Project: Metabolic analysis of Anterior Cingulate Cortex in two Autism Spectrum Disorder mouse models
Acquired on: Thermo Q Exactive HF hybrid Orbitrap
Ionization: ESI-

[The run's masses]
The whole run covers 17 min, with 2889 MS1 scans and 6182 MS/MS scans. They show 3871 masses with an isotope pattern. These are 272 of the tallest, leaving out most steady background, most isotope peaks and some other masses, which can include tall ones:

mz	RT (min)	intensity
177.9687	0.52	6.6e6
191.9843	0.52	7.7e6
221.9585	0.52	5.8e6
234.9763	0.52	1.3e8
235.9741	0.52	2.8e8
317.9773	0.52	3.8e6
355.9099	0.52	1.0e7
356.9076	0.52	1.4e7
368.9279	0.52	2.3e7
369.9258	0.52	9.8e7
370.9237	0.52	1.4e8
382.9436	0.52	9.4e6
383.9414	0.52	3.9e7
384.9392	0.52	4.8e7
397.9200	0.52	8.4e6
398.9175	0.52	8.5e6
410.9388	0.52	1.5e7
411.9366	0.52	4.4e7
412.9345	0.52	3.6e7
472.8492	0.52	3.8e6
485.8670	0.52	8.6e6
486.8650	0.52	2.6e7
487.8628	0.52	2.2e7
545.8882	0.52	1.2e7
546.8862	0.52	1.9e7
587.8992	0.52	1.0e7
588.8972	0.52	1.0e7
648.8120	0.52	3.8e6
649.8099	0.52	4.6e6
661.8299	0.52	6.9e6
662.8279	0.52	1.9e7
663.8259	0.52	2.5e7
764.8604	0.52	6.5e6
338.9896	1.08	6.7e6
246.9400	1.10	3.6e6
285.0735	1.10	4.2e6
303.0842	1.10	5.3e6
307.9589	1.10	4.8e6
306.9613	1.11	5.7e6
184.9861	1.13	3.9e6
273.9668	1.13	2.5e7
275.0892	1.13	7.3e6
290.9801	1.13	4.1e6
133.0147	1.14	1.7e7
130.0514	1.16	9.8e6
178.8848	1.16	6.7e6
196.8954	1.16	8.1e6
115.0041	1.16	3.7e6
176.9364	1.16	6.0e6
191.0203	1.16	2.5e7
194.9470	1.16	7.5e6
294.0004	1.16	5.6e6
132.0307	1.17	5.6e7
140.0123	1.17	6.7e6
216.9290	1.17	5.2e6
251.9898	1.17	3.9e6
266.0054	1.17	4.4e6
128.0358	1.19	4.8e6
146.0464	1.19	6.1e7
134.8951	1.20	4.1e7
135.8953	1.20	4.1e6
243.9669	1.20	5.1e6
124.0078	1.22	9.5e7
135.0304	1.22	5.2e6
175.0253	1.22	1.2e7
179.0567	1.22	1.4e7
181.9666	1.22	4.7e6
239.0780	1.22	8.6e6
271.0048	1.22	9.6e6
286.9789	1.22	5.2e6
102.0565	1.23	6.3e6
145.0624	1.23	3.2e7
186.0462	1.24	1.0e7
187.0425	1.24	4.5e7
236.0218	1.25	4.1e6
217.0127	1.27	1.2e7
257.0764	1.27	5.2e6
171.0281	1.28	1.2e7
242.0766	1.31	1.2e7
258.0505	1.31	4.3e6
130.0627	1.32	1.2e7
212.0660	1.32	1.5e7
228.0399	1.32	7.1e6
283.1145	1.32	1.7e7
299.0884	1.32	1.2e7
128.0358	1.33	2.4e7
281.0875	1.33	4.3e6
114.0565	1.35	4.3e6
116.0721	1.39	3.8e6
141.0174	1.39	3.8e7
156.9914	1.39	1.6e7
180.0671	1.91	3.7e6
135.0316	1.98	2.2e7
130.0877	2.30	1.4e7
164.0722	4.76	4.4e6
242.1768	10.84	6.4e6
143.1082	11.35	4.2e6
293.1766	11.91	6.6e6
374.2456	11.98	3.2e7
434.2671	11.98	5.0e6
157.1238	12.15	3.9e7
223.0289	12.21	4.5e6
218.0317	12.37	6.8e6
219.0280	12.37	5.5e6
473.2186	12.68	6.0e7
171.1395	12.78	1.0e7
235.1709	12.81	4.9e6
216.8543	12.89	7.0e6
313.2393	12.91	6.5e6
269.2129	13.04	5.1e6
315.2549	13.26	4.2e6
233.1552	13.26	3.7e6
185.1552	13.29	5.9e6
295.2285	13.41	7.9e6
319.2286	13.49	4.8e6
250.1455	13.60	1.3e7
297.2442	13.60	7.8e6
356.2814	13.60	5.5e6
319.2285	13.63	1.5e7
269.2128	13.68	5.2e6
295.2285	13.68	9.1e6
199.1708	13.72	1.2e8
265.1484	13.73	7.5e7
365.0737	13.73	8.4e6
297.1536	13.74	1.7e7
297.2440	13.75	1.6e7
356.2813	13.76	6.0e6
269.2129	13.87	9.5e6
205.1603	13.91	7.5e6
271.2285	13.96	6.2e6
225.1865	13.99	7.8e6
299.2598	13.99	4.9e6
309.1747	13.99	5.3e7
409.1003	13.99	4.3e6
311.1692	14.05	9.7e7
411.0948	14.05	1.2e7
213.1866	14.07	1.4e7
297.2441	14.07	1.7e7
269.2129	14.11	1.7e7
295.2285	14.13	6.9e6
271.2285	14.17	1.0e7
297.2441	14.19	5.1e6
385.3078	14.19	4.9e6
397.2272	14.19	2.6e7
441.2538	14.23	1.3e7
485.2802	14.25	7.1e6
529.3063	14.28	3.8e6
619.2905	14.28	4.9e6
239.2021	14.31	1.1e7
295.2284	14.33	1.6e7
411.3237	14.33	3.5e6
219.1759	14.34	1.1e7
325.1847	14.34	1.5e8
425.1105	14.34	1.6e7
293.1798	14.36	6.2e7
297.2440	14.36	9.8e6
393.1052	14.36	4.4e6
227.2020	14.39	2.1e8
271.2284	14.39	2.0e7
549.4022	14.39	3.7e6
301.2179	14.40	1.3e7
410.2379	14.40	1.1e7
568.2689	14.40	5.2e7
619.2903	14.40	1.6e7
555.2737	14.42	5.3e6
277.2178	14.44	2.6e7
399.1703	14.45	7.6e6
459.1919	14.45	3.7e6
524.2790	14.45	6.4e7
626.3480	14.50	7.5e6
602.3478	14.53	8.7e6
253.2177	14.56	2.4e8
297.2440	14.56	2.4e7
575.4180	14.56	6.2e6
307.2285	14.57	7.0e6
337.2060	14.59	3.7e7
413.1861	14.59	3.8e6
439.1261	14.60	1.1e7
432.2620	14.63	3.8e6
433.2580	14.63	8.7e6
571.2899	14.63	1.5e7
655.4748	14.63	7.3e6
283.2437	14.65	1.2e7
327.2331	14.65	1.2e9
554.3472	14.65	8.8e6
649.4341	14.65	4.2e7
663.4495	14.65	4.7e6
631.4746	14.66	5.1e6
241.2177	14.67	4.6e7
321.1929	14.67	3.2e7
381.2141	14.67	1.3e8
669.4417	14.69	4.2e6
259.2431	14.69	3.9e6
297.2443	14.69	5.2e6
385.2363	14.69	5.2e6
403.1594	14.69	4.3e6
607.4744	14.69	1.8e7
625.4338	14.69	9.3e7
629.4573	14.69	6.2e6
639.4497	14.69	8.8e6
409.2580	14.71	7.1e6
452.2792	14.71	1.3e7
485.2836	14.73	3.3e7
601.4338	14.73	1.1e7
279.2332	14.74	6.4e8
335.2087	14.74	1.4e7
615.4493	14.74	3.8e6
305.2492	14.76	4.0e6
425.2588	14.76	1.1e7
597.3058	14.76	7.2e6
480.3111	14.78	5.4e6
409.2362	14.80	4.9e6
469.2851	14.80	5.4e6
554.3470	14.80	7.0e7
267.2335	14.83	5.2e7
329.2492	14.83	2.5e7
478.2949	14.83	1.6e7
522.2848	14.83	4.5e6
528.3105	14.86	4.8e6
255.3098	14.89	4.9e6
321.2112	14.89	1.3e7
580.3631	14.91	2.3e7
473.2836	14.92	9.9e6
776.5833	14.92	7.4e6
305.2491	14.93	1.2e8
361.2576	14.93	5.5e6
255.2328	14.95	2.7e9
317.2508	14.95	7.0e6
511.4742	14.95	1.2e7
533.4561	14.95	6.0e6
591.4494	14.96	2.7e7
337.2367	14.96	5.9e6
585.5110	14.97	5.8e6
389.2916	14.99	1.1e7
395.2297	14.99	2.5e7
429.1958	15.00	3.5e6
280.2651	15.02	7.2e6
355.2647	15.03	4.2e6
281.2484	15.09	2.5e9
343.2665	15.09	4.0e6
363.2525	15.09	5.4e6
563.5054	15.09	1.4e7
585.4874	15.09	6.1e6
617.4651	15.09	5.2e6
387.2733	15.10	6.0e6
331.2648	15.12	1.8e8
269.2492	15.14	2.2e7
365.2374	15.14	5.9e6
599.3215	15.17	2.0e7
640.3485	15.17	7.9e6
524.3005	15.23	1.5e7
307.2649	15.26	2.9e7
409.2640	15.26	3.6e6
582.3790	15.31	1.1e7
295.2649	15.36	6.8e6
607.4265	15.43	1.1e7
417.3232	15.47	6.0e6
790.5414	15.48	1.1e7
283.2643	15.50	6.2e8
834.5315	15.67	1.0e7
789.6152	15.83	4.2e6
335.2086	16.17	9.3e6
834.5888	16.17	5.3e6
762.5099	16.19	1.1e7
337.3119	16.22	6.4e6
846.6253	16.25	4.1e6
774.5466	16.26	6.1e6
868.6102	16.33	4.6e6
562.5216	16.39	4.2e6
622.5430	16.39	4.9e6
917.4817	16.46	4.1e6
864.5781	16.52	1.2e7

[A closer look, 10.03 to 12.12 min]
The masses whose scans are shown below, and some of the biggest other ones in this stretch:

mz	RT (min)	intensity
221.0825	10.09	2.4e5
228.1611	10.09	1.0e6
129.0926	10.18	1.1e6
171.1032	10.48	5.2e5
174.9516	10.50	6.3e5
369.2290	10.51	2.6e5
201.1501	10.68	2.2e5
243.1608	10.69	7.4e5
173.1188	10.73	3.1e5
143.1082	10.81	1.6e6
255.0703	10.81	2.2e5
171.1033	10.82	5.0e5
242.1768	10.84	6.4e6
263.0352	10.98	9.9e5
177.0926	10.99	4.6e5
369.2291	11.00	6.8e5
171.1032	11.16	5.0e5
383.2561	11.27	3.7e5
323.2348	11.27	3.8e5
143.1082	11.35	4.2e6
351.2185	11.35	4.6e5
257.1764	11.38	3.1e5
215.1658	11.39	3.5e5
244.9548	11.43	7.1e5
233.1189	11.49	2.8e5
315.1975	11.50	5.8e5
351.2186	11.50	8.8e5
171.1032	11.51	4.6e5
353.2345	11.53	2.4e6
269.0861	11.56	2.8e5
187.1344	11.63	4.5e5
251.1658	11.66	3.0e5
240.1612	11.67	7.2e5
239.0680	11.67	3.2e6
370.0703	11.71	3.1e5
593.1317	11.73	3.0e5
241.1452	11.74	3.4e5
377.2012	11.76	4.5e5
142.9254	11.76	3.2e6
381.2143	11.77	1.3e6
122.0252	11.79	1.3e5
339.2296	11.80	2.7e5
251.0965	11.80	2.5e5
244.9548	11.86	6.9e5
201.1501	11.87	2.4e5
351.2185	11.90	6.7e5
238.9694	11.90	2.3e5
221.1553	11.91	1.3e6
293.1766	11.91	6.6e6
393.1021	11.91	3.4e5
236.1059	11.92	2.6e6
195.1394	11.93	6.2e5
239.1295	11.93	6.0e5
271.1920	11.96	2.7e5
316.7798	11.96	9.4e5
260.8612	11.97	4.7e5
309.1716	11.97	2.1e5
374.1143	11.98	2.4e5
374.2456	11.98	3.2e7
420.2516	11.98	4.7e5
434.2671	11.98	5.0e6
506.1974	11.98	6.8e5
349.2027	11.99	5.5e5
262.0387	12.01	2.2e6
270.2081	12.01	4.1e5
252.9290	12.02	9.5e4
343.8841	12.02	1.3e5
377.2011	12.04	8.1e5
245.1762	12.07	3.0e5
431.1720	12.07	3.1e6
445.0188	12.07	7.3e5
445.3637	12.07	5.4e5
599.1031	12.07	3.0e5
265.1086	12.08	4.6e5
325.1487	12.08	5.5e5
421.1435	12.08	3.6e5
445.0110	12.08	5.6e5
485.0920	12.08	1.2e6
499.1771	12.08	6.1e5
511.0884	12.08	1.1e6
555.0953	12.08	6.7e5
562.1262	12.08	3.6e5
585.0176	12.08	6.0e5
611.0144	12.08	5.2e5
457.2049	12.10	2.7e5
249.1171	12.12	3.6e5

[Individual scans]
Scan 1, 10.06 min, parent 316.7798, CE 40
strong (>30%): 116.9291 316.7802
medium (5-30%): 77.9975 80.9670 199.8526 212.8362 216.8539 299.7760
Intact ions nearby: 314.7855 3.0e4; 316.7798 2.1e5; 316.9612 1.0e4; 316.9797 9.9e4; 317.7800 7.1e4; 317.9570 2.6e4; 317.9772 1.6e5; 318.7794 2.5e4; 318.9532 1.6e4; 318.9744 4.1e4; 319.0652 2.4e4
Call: Likely inorganic or metal-containing ion. (p = 0.80)

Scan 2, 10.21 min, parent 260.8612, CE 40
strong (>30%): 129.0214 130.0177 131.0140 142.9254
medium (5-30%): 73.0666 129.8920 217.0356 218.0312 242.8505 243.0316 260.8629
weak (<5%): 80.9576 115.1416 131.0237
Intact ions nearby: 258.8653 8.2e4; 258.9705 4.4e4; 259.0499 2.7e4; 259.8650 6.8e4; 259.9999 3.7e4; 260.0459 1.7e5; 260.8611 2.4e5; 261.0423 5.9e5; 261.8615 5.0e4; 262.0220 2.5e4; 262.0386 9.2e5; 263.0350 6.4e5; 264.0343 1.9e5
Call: No confident match or formula. The spectrum may be mixed.

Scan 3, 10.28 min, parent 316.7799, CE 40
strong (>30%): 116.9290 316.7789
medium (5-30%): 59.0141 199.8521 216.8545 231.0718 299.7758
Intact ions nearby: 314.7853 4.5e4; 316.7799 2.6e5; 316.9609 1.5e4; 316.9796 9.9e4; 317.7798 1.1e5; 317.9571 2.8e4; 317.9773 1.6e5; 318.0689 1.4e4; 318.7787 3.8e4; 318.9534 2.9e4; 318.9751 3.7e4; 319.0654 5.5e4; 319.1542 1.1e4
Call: Likely inorganic or metal-containing ion. (p = 0.80)

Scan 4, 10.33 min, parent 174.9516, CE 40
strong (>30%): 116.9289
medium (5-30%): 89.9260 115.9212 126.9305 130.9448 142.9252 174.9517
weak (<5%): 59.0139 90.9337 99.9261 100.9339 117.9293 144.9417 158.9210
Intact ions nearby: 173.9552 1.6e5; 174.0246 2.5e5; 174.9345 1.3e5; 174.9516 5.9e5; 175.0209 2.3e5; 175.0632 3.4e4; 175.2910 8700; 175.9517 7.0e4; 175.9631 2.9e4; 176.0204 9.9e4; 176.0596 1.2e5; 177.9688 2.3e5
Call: Likely inorganic or metal-containing ion. (p = 0.80)

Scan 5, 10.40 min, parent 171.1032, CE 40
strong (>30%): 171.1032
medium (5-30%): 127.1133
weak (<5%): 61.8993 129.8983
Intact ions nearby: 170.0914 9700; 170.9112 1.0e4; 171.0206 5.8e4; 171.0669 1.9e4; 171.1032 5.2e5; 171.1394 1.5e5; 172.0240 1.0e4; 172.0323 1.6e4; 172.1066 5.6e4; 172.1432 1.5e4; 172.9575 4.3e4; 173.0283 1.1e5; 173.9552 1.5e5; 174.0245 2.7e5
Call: Composition C9H15O3-; not identified further. (p = 0.98).
Annotated peaks: m/z 127.1133 C8H15O- loss of CO2 | m/z 171.1032 C9H15O3- (precursor)

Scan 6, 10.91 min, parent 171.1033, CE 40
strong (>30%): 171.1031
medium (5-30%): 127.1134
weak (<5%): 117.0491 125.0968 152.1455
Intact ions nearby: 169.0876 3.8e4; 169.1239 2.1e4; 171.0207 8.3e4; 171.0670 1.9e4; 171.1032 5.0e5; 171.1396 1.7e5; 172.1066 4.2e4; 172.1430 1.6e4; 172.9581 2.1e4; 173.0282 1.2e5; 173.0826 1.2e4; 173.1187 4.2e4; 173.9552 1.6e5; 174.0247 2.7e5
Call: Composition C9H15O3-; not identified further. (p = 0.98).
Annotated peaks: m/z 125.0968 C8H13O- loss of CH2O2 | m/z 127.1134 C8H15O- loss of CO2 | m/z 171.1031 C9H15O3- (precursor)

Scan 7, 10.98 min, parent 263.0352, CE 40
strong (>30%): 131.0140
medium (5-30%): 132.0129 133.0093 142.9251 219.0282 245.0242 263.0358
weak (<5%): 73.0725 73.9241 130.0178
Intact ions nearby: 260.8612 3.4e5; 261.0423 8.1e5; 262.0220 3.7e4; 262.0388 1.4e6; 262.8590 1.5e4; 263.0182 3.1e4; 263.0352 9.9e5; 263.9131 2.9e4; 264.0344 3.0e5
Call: Possibly a dimer of the ion at 131.0140. Candidate ion formulas, none certain: C8H11N2O6S- 0.83. If right, neutral C8H12N2O6S, [M-H]-. If C8H11N2O6S-: fragment formulas: 245.0242 C8H9N2O5S-, 132.0129 C4H6NO2S-. Neutral losses: H2O to 245.0242.

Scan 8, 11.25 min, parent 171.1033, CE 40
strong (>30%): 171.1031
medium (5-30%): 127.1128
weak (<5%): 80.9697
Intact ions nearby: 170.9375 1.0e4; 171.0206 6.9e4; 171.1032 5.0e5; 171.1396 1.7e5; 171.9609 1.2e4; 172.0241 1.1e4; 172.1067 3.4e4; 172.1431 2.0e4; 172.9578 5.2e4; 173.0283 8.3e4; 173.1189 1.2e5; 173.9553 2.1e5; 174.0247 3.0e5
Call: Composition C9H15O3-; not identified further. (p = 0.98).
Annotated peaks: m/z 127.1128 C8H15O- loss of CO2 | m/z 171.1031 C9H15O3- (precursor)

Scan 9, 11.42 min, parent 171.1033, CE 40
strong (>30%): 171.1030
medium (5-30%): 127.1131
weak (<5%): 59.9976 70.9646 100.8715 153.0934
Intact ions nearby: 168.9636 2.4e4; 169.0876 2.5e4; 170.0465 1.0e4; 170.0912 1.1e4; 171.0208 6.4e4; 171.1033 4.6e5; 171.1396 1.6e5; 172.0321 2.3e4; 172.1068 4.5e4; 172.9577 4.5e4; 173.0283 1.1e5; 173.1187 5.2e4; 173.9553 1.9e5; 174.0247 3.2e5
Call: Composition C9H15O3-; not identified further. (p = 0.95).
Annotated peaks: m/z 127.1131 C8H15O- loss of CO2 | m/z 153.0934 C9H13O2- loss of H2O | m/z 171.1030 C9H15O3- (precursor)

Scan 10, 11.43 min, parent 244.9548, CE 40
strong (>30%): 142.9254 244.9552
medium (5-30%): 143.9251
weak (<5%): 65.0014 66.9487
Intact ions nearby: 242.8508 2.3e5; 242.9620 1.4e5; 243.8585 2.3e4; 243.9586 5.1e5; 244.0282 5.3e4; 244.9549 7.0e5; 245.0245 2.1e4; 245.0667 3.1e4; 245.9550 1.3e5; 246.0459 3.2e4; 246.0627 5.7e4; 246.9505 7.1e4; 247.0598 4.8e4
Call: Likely inorganic or metal-containing ion. (p = 0.65)

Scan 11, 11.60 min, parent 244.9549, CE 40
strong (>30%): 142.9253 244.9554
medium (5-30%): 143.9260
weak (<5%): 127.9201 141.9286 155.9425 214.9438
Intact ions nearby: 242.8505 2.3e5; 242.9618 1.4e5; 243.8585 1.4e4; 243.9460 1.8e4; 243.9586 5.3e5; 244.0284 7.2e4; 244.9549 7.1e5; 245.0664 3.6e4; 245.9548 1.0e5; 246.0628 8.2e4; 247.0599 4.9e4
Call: Formula only (level 4): C5H6BrF3N2O, [M-H]-.
Annotated peaks: m/z 142.9253 C3BrN2- | m/z 244.9554 C5H5BrF3N2O- (precursor)

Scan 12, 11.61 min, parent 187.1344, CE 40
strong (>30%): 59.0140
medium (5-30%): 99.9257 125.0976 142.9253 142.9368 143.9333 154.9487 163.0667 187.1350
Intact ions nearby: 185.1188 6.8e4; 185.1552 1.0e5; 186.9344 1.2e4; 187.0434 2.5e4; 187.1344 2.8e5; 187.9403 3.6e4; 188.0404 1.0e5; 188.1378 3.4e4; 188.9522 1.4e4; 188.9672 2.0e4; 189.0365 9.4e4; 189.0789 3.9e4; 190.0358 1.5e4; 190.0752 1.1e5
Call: Likely formula C10H20O3 ([M-H]-, ion C10H19O3-). (p = 0.99).
Chance of each structure for C10H20O3 [M-H]-: 0.38 3-Hydroxydecanoic acid, CCCCCCCC(O)CC(=O)O | 0.03 3-hydroxy-4,6-dimethyloctanoic acid, CCC(C)CC(C)C(O)CC(=O)O | 0.59 not listed
Annotated peaks: m/z 59.0140 C2H3O2- | m/z 125.0976 C8H13O- loss of C2H6O2 | m/z 187.1350 C10H19O3- (precursor)

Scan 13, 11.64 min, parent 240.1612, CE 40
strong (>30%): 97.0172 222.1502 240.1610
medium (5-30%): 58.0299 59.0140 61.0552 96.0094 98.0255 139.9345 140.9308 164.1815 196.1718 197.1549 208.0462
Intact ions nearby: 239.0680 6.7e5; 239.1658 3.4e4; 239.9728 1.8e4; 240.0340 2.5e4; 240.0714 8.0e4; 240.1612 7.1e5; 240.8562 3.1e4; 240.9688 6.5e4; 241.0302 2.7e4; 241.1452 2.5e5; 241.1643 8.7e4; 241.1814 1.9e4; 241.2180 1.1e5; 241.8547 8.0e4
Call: Likely formula C13H23NO3 ([M-H]-, ion C13H22NO3-). (p = 0.78).
Annotated peaks: m/z 58.0299 C2H4NO- | m/z 59.0140 C2H3O2- | m/z 96.0094 C4H2NO2- | m/z 97.0172 C4H3NO2-• | m/z 98.0255 C4H4NO2- | m/z 196.1718 C12H22NO- loss of CO2 | m/z 197.1549 C12H21O2- loss of HNCO | m/z 222.1502 C13H20NO2- loss of H2O | m/z 240.1610 C13H22NO3- (precursor)

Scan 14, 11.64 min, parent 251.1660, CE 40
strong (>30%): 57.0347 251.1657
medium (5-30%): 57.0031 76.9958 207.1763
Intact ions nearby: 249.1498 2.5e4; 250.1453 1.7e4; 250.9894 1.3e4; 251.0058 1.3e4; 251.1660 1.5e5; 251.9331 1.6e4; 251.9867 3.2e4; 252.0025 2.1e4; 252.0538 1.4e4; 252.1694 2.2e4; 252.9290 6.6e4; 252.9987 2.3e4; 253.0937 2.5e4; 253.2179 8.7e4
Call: Likely formula C15H24O3 ([M-H]-, ion C15H23O3-). (p = 0.92).
Chance of each structure for C15H24O3 [M-H]-: 0.42 tricinonoic acid, C=C(C=CC(CCC(C)=O)C(C)C)CCC(=O)O | 0.10 7-methylidene-10-oxo-4-propan-2-ylundec-5-enoic acid, C=C(C=CC(CCC(=O)O)C(C)C)CCC(C)=O | 0.48 not listed
Annotated peaks: m/z 57.0347 C3H5O- | m/z 207.1763 C14H23O- loss of CO2 | m/z 251.1657 C15H23O3- (precursor)

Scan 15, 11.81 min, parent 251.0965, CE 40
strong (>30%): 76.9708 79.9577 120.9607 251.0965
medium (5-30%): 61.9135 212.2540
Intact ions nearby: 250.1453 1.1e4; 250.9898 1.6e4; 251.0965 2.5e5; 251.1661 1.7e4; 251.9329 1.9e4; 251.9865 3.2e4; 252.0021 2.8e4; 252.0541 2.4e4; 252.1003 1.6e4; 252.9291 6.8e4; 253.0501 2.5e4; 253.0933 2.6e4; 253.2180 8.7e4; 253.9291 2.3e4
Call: Likely formula C10H20O5S ([M-H]-, ion C10H19O5S-). (p = 0.99). Class: Organic sulfonic acids and derivatives.
Chance of each structure for C10H20O5S [M-H]-: 0.47 2-octoxy-2-oxoethanesulfonic acid, CCCCCCCCOC(=O)CS(=O)(=O)O | 0.06 2-(6-methylheptoxy)-2-oxoethanesulfonic acid, CC(C)CCCCCOC(=O)CS(=O)(=O)O | 0.05 CCCCC(CC)COC(=O)CS(=O)(=O)O (in silico) | 0.42 not listed
Annotated peaks: m/z 76.9708 CHO2S- | m/z 120.9607 C2HO4S- | m/z 251.0965 C10H19O5S- (precursor)

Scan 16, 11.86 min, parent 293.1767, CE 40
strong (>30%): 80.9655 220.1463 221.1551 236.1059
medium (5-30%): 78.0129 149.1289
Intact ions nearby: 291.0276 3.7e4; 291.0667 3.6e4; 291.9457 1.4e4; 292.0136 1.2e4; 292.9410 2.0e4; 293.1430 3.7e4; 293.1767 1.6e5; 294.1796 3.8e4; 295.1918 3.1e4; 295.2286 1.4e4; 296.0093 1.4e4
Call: Likely formula C17H26O4 ([M-H]-, ion C17H25O4-). This scan alone may not settle the call. (p = 0.92).
Chance of each structure for C17H26O4 [M-H]-: 0.33 CC(C)(C)C1=CC(O)(CCC(=O)O)C=C(C(C)(C)C)C1=O | 0.04 CCOC(=O)C1=CC(O)(C(C)(C)C)C(=O)C(C(C)(C)C)=C1 | 0.04 (3,5-ditert-butyl-4-hydroxyphenyl) 3-hydroxypropanoate, CC(C)(C)c1cc(OC(=O)CCO)cc(C(C)(C)C)c1O | 0.59 not listed
Annotated peaks: m/z 221.1551 C14H21O2- loss of C3H4O2 | m/z 236.1059 C13H16O4-•

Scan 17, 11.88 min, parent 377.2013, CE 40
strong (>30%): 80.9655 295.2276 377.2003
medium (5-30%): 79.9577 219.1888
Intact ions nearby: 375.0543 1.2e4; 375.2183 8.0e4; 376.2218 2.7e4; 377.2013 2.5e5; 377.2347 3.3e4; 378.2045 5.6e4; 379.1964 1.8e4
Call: Composition C18H33O6S-; not identified further. (p = 0.99).
Annotated peaks: m/z 80.9655 HO3S- | m/z 377.2003 C18H33O6S- (precursor)

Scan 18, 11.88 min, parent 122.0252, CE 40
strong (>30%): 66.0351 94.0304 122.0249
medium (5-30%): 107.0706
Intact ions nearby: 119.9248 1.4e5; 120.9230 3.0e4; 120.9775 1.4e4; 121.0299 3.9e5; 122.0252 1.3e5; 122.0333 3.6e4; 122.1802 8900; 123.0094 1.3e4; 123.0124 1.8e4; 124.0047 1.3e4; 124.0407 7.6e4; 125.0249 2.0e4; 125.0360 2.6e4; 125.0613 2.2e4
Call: Likely formula C6H5NO2 ([M-H]-, ion C6H4NO2-). (p = 0.90).
Chance of each structure for C6H5NO2 [M-H]-: 0.09 3-Hydroxyisonicotinaldehyde, O=Cc1ccncc1O | 0.04 4-oxo-1H-pyridine-2-carbaldehyde, O=Cc1cc(=O)cc[nH]1 | 0.03 2-methylpyridine-3,4-dione, CC1=NC=CC(=O)C1=O | 0.84 not listed
Annotated peaks: m/z 66.0351 C4H4N- loss of C2O2 | m/z 94.0304 C5H4NO- loss of CO | m/z 122.0249 C6H4NO2- (precursor)

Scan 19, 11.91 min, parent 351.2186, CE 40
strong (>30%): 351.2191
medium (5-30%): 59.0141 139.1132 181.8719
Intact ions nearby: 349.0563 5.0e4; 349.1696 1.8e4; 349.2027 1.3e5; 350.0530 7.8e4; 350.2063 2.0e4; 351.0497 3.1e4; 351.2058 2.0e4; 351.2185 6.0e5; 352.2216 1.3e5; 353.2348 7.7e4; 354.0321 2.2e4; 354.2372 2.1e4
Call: Composition C20H31O5-; not identified further. (p = 0.99).
Annotated peaks: m/z 59.0141 C2H3O2- | m/z 139.1132 C9H15O- | m/z 351.2191 C20H31O5- (precursor)

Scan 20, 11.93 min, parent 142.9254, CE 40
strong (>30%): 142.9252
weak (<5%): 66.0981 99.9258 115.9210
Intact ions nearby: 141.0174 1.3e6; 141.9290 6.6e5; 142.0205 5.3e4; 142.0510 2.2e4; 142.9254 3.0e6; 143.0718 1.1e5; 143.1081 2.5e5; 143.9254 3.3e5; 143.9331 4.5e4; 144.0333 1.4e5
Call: Ion formula probably C3BrN2-. This scan alone may not settle the call.

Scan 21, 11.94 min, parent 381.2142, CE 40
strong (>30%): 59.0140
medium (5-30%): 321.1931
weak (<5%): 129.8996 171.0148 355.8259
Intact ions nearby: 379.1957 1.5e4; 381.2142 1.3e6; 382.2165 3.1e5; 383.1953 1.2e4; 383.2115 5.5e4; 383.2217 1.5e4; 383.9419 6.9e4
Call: Ion formula probably C17H33O9-. This scan alone may not settle the call. (p = 0.76).
Annotated peaks: m/z 59.0140 C2H3O2- | m/z 321.1931 C15H29O7- loss of C2H4O2

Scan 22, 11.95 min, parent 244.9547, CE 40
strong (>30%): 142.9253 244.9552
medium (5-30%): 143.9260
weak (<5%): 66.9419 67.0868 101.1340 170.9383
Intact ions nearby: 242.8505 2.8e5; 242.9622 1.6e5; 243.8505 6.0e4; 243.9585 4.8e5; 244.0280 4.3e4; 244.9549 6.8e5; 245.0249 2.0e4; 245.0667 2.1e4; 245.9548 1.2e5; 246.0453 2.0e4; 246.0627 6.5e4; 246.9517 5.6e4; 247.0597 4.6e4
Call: Best formula C5H6BrF3N2O as [M-H]-; not identified further.
Annotated peaks: m/z 142.9253 C3BrN2- | m/z 244.9552 C5H5BrF3N2O- (precursor)

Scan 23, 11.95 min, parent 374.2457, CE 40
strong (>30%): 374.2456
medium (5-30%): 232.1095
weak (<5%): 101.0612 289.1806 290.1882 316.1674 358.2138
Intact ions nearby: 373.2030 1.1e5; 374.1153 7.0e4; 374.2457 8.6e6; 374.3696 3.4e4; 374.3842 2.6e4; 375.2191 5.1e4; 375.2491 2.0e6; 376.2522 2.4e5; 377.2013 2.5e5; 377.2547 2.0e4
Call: Composition C21H32N3O3-; not identified further. (p = 0.90).
Annotated peaks: m/z 101.0612 C5H9O2- | m/z 232.1095 C12H14N3O2- | m/z 289.1806 C16H23N3O2-• | m/z 290.1882 C16H24N3O2- loss of C5H8O | m/z 316.1674 C17H22N3O3- loss of C4H10 | m/z 358.2138 C20H28N3O3- loss of CH4 | m/z 374.2456 C21H32N3O3- (precursor)

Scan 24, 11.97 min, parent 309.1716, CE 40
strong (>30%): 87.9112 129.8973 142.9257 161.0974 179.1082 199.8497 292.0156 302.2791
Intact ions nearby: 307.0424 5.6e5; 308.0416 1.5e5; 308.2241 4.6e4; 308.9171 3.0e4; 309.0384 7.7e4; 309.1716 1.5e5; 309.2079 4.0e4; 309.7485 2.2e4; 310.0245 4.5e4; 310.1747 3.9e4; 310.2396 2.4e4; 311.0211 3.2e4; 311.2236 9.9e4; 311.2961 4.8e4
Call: Ion formula probably C17H25O5-. Much of the strong signal is not assigned to this ion. The spectrum may be mixed.

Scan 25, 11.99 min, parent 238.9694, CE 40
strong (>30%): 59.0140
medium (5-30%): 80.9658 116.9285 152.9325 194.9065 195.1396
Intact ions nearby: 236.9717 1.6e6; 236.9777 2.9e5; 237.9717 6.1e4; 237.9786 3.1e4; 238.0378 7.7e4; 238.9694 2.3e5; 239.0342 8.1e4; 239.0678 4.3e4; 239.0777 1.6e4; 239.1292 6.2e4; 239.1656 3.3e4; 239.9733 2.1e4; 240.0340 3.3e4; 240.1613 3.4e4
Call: Candidate ion formulas, none certain: C6H7O6S2- 0.28. The spectrum may be mixed.

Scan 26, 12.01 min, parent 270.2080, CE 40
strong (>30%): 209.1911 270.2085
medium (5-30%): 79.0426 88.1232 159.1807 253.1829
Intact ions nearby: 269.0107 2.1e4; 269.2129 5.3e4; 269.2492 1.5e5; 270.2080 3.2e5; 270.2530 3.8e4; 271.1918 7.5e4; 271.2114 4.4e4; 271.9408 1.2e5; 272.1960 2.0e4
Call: Composition C15H28NO3-; not identified further. (p = 0.94).
Annotated peaks: m/z 79.0426 C5H5N-• | m/z 209.1911 C14H25O- loss of CH3NO2 | m/z 270.2085 C15H28NO3- (precursor)

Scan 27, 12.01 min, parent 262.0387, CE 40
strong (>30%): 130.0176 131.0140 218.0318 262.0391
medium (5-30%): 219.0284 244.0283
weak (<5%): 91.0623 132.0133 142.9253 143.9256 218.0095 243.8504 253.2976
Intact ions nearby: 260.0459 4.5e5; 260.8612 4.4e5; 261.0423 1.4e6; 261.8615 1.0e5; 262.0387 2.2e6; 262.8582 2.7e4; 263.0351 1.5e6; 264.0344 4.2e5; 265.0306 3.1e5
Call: Likely metal adduct ion. (p = 0.60)

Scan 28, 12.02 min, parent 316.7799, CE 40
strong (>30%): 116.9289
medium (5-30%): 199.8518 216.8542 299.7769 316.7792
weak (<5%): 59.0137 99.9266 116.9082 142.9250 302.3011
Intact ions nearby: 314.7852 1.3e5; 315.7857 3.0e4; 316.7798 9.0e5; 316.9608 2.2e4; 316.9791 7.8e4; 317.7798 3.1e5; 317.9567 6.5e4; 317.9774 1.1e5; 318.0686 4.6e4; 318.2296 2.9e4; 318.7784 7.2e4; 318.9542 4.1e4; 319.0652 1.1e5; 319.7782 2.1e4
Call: Likely inorganic or metal-containing ion. (p = 0.80)

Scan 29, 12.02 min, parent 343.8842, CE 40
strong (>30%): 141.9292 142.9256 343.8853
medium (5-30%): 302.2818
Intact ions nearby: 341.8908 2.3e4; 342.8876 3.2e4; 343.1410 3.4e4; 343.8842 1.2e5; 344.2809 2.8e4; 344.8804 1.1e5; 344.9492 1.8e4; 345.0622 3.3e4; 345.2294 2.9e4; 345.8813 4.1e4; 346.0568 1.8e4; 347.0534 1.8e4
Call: Likely inorganic or metal-containing ion. (p = 0.80)

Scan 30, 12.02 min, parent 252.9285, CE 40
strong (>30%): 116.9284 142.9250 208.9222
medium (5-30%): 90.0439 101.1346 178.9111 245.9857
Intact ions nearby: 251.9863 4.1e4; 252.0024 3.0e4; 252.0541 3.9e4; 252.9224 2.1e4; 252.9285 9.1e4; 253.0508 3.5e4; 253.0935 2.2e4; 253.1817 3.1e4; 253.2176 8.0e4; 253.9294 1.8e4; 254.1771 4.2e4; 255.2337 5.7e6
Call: Likely inorganic or metal-containing ion. (p = 0.80) The spectrum may be mixed.

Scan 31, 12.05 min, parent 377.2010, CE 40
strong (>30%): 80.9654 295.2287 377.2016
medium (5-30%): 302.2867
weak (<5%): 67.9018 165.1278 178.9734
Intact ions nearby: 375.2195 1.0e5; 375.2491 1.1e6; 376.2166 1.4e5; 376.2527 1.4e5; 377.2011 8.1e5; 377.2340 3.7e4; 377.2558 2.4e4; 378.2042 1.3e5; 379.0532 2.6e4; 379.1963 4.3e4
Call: Composition C18H33O6S-; not identified further. (p = 0.99).
Annotated peaks: m/z 80.9654 HO3S- | m/z 295.2287 C18H31O3- loss of H2O3S | m/z 377.2016 C18H33O6S- (precursor)

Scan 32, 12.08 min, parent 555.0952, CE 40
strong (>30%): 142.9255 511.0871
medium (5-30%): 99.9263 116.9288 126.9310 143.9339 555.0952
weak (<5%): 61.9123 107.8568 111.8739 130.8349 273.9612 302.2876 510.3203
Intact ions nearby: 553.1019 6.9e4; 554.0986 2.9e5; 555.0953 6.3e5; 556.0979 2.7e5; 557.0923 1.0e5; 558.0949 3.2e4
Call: Likely inorganic or metal-containing ion. (p = 0.80)

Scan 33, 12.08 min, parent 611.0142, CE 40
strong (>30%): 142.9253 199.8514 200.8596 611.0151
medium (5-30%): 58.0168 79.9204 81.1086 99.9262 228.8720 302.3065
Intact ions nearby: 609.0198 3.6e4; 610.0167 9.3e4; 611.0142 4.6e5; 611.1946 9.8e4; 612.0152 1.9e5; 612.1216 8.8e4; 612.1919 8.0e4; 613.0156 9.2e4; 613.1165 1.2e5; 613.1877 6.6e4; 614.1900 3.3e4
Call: Likely inorganic or metal-containing ion. (p = 0.80)

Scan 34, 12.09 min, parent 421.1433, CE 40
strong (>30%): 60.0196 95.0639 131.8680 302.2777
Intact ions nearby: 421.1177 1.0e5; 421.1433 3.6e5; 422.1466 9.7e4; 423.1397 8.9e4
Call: Ion formula probably C22H26ClO6-. This ion alone may not settle the call. Much of the strong signal is not assigned to this ion.

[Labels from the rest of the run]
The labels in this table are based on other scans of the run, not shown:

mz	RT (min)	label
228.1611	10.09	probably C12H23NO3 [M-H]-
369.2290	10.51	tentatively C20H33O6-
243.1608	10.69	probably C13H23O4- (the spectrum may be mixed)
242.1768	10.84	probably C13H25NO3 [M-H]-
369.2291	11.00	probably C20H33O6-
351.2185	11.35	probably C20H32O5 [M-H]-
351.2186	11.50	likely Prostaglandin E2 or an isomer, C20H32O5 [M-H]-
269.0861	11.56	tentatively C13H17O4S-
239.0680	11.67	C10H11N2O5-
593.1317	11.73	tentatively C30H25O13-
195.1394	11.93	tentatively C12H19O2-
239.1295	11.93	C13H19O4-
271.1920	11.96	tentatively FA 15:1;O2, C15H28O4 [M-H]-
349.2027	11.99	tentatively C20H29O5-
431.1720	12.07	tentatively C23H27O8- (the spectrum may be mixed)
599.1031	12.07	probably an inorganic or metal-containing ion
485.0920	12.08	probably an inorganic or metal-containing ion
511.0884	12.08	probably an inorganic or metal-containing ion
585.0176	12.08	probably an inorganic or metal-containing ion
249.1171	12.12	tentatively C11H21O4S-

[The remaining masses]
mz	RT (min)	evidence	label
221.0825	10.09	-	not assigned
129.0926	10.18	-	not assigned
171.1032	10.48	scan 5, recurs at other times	C9H15O3- (perhaps background, or a peak's tail)
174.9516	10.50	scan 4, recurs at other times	probably an inorganic or metal-containing ion (perhaps background, or a peak's tail)
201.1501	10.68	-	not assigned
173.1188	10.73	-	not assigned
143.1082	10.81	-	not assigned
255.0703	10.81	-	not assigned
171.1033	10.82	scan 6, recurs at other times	C9H15O3- (perhaps background, or a peak's tail)
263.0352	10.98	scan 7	not assigned
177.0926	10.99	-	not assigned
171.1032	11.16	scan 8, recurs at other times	C9H15O3- (perhaps background, or a peak's tail)
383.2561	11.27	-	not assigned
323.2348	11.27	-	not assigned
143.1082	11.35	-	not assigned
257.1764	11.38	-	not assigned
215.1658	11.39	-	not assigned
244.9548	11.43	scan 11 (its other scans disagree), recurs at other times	probably C5H6BrF3N2O [M-H]- (perhaps background, or a peak's tail)
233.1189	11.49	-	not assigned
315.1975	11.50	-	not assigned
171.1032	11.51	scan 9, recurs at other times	C9H15O3- (perhaps background, or a peak's tail)
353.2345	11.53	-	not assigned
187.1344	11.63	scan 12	probably C10H20O3 [M-H]-
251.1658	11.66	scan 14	probably C15H24O3 [M-H]-
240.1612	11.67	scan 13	probably C13H23NO3 [M-H]-
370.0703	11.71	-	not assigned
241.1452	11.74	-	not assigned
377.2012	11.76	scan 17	C18H33O6S-
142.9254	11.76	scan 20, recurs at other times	tentatively C3BrN2- (perhaps background, or a peak's tail)
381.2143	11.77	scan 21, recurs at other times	tentatively C17H33O9- (perhaps background, or a peak's tail)
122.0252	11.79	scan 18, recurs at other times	probably C6H5NO2 [M-H]- (perhaps background, or a peak's tail)
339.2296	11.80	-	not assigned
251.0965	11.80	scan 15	probably C10H20O5S [M-H]-
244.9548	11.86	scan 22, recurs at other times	probably C5H6BrF3N2O [M-H]- (perhaps background, or a peak's tail)
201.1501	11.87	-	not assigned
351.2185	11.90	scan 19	C20H31O5-
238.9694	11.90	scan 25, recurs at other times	not assigned (perhaps background, or a peak's tail)
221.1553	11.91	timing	probably an in-source fragment of the molecule that gives 293.1766 (C17H26O4)
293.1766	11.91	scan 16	probably C17H26O4 [M-H]-
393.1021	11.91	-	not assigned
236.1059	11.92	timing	probably an in-source fragment of the molecule that gives 293.1766 (C17H26O4)
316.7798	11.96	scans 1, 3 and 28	probably an inorganic or metal-containing ion
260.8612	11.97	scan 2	not assigned
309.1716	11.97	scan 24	tentatively C17H25O5- (the spectrum may be mixed)
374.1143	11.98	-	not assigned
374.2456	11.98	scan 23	C21H32N3O3-, which with 420.2516 and 434.2671 fits [M-H]- of C21H33N3O3
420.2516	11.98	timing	probably [M+HCOO]- of the molecule that gives 374.2456 (C21H33N3O3)
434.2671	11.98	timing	probably [M+CH3COO]- of the molecule that gives 374.2456 (C21H33N3O3)
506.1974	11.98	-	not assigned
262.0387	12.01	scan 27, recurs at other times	probably a metal adduct ion (perhaps background, or a peak's tail)
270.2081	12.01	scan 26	C15H28NO3-
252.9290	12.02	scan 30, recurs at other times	probably an inorganic or metal-containing ion (perhaps background, or a peak's tail)
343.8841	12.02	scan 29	probably an inorganic or metal-containing ion
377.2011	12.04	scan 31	C18H33O6S-
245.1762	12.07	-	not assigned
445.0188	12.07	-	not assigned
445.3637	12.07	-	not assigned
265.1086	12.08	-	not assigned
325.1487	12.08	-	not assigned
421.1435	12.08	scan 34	tentatively C22H26ClO6- (the spectrum may be mixed)
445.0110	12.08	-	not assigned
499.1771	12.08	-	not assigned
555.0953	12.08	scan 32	probably an inorganic or metal-containing ion
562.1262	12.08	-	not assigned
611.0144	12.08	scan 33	probably an inorganic or metal-containing ion
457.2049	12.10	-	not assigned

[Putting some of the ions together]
- At 11.91 min, 3 masses probably come from one molecule, C17H26O4: 293.1766 [M-H]-, 221.1553 fragment and 236.1059 fragment.
- At 11.98 min, 3 masses probably come from one molecule, C21H33N3O3: 374.2456 [M-H]-, 420.2516 [M+HCOO]- and 434.2671 [M+CH3COO]-.